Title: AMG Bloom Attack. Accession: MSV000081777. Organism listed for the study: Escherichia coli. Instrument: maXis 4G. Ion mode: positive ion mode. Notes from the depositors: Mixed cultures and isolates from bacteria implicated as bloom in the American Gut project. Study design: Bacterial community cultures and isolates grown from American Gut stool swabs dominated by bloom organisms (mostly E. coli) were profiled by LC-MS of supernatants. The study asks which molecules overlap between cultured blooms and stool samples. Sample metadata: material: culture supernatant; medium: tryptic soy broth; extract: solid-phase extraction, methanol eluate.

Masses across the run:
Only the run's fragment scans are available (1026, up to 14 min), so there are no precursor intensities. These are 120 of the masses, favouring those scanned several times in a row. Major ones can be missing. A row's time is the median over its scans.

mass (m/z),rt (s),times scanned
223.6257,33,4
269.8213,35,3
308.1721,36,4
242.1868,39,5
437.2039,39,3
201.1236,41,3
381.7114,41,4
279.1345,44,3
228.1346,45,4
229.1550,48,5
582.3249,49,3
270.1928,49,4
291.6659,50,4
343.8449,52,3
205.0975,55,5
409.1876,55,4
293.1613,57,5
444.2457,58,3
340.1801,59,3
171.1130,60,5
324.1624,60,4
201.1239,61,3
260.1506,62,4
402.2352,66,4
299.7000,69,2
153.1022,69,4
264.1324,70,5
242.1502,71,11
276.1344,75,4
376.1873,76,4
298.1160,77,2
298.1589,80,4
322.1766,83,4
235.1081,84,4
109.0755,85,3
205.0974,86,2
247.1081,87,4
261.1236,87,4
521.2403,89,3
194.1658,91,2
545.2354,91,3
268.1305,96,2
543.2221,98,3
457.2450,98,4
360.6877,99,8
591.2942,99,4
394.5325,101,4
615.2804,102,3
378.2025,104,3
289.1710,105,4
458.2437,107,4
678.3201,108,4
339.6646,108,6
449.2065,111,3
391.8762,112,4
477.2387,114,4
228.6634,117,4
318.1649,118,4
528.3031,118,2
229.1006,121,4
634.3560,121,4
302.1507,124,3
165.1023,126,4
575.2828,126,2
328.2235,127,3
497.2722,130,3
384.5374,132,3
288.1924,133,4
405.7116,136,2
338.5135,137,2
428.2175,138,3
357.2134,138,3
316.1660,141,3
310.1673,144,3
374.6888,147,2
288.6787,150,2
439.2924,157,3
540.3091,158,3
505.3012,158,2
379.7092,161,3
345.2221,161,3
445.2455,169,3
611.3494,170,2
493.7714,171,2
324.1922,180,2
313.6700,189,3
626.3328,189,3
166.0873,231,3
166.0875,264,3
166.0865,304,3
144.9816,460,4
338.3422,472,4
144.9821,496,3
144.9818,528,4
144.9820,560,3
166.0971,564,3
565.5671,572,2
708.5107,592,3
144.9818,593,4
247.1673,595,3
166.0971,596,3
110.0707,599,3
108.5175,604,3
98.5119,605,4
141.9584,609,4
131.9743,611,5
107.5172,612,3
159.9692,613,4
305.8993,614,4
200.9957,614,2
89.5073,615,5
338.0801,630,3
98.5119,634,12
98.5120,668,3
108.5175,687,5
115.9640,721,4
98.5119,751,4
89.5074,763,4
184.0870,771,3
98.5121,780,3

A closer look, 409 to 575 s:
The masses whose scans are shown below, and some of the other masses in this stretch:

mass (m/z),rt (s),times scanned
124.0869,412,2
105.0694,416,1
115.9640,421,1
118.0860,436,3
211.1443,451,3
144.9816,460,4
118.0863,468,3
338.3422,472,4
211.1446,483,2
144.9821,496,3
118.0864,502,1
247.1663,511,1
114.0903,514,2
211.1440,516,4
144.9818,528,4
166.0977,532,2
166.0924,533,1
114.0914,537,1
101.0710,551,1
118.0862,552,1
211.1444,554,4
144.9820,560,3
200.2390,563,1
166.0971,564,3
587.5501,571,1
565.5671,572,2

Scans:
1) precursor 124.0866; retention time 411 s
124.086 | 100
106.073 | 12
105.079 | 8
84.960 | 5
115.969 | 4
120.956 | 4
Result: Tentative composition C6H10N3+.

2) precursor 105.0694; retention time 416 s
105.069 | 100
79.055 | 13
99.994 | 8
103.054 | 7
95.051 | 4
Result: The ion is C8H9+.

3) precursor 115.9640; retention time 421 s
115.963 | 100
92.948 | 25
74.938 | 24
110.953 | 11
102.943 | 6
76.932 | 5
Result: Likely inorganic or metal-containing ion. (p = 0.80)

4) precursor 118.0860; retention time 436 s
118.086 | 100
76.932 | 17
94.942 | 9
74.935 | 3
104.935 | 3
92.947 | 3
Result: Tentative composition C5H12NO2+.

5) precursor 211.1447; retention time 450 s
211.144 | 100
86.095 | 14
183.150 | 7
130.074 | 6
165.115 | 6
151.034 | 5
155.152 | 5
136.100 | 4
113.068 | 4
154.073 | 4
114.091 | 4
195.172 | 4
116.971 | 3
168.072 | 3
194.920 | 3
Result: C11H19N2O2+; most likely C11H18N2O2 as [M+H]+. No structure assigned. (p = 0.79). Class: Carboxylic acids and derivatives.
Possible structures for C11H18N2O2 [M+H]+ (probability): Cyclo(proline-leucine), CC(C)CC1NC(=O)C2CCCN2C1=O (26%); CCCCC1NC(=O)C2CCCN2C1=O (4%); none of these (70%)
Peak formulas, by exact mass: 86.095: C5H12N+; 114.091: C6H12NO+ (C5H7NO lost); 183.150: C10H19N2O+ (CO lost); 211.144: precursor

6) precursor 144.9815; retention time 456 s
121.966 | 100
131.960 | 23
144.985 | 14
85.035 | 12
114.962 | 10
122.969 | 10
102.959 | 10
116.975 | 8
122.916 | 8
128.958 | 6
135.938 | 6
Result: Likely inorganic or metal-containing ion. (p = 0.80)

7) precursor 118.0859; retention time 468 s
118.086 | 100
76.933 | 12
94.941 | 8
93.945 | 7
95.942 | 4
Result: Tentative composition C5H12NO2+. This scan alone may not settle the call.

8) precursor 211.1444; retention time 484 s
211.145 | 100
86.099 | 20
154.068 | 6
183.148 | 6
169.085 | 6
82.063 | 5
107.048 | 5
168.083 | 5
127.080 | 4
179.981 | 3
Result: C11H19N2O2+; most likely C11H18N2O2 as [M+H]+. No structure assigned.

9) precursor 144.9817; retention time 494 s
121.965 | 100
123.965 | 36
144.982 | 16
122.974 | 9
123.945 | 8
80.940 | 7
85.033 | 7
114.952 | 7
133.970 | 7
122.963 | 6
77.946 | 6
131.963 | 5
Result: Likely inorganic or metal-containing ion. (p = 0.80)

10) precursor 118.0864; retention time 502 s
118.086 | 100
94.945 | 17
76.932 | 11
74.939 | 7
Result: Tentative composition C5H12NO2+.

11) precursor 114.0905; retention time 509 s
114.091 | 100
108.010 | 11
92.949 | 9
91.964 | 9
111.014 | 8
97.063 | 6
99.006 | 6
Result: Tentative composition C6H12NO+. This scan alone may not settle the call.

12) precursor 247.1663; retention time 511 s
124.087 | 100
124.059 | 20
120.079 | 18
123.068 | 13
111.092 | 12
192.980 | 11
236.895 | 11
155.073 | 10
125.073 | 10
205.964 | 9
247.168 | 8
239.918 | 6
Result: The ion is C12H19N6+. This scan alone may not settle the call. (p = 0.97).
Peak formulas, by exact mass: 111.092: C6H11N2+; 120.079: C8H10N+; 123.068: C5H7N4+; 124.087: C6H10N3+; 247.168: precursor

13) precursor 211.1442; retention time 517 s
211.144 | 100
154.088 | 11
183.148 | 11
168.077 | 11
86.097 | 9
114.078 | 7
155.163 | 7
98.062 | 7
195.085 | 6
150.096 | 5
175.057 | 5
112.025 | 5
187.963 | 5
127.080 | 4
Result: Tentative composition C11H19N2O2+.

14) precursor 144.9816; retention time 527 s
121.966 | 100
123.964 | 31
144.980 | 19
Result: Likely inorganic or metal-containing ion. (p = 0.80)

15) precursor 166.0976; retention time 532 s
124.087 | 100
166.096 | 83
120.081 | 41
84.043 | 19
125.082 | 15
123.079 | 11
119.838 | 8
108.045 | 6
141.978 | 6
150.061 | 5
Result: C8H12N3O+; most likely C8H11N3O as [M+H]+. No structure assigned. (p = 0.87).
Peak formulas, by exact mass: 84.043: C4H6NO+ (C4H6N2 lost); 108.045: C6H6NO+ (C2H6N2 lost); 124.087: C6H10N3+ (C2H2O lost); 166.096: precursor

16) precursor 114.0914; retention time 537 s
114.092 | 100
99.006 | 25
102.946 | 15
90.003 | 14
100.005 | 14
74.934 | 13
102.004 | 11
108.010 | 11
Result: Tentative composition C6H12NO+.

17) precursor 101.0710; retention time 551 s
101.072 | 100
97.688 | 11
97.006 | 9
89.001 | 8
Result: Tentative composition C4H9N2O+.

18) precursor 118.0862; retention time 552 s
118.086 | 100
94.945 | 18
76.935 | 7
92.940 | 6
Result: Tentative composition C5H12NO2+.

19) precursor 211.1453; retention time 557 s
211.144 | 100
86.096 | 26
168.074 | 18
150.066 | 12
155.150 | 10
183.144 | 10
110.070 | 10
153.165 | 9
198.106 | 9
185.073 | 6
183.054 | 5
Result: The ion is C11H19N2O2+. This scan alone may not settle the call.

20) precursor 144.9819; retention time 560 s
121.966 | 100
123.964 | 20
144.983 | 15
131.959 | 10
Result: Likely inorganic or metal-containing ion. (p = 0.80)

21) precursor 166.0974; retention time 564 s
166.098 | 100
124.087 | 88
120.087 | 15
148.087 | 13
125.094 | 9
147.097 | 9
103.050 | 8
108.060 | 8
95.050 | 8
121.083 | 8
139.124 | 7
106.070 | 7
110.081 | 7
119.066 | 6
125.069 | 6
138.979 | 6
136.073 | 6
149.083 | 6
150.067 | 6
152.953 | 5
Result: Tentative composition C8H12N3O+. (p = 0.64).
Possible structures for C8H11N3O [M+H]+ (probability): CC(=O)Nc1cc(C)cc(N)n1 (in silico) (4%); CC(=O)Nc1ccc(C)c(N)n1 (in silico) (4%); CC(=O)Nc1nc(N)ccc1C (in silico) (3%); none of these (89%)
Peak formulas, by exact mass: 95.050: C6H7O+ (C2H5N3 lost); 124.087: C6H10N3+ (C2H2O lost); 125.069: C6H9N2O+ (C2H3N lost); 148.087: C8H10N3+ (H2O lost); 150.067: C7H8N3O+ (CH4 lost); 166.098: precursor

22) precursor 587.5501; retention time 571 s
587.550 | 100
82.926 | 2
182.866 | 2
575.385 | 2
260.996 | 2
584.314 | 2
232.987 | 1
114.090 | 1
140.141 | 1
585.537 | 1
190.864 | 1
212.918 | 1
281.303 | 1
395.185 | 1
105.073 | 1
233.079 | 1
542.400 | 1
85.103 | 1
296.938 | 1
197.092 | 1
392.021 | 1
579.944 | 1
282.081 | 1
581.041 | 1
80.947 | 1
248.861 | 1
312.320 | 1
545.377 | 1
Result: The ion is C36H72N2NaO2+. Another ion of the same compound would help confirm this.

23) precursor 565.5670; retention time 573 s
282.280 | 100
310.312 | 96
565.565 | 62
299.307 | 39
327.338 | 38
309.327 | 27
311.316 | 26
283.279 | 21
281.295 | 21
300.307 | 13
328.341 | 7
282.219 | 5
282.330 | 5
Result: [M+H]+ of C36H72N2O2; probably N-[2-(hexadecanoylamino)ethyl]octadecanamide, CCCCCCCCCCCCCCCCCC(=O)NCCNC(=O)CCCCCCCCCCCCCCC or a near isomer. (p = 0.72).
Peak formulas, by exact mass: 281.295: C18H37N2+; 282.280: C18H36NO+; 299.307: C18H39N2O+; 309.327: C20H41N2+; 310.312: C20H40NO+; 327.338: C20H43N2O+; 565.565: precursor

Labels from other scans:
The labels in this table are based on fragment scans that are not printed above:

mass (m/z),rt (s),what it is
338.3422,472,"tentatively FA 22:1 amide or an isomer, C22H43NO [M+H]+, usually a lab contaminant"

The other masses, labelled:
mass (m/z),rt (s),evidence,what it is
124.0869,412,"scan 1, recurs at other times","tentatively C6H10N3+ (perhaps background, or a peak's tail)"
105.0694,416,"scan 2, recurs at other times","probably C8H9+ (perhaps background, or a peak's tail)"
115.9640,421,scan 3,probably an inorganic or metal-containing ion
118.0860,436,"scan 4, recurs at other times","tentatively C5H12NO2+ (perhaps background, or a peak's tail)"
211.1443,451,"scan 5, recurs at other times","probably C11H18N2O2 [M+H]+ (perhaps background, or a peak's tail)"
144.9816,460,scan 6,probably an inorganic or metal-containing ion
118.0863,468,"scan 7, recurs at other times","tentatively C5H12NO2+ (perhaps background, or a peak's tail)"
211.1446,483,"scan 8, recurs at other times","probably C11H18N2O2 [M+H]+ (perhaps background, or a peak's tail)"
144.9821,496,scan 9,probably an inorganic or metal-containing ion
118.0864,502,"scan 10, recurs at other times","tentatively C5H12NO2+ (perhaps background, or a peak's tail)"
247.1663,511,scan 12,probably C12H19N6+
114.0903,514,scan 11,tentatively C6H12NO+
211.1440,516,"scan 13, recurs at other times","tentatively C11H19N2O2+ (perhaps background, or a peak's tail)"
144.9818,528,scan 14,probably an inorganic or metal-containing ion
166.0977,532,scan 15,probably C8H11N3O [M+H]+
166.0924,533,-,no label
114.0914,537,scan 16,tentatively C6H12NO+
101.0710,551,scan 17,tentatively C4H9N2O+
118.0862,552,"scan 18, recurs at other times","tentatively C5H12NO2+ (perhaps background, or a peak's tail)"
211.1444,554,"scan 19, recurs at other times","probably C11H19N2O2+ (perhaps background, or a peak's tail)"
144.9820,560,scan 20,probably an inorganic or metal-containing ion
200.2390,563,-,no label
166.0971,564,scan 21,tentatively C8H12N3O+
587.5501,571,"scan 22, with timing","probably [M+Na]+ of the molecule that gives 565.5671 (likely N-[2-(hexadecanoylamino)ethyl]octadecanamide or an isomer), usually a lab contaminant"
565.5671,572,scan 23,"likely N-[2-(hexadecanoylamino)ethyl]octadecanamide or an isomer, C36H72N2O2 [M+H]+, usually a lab contaminant"

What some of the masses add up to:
- At 572 s, 2 masses probably come from one molecule, likely N-[2-(hexadecanoylamino)ethyl]octadecanamide or an isomer (C36H72N2O2), usually a lab contaminant: 565.5671 [M+H]+ and 587.5501 [M+Na]+.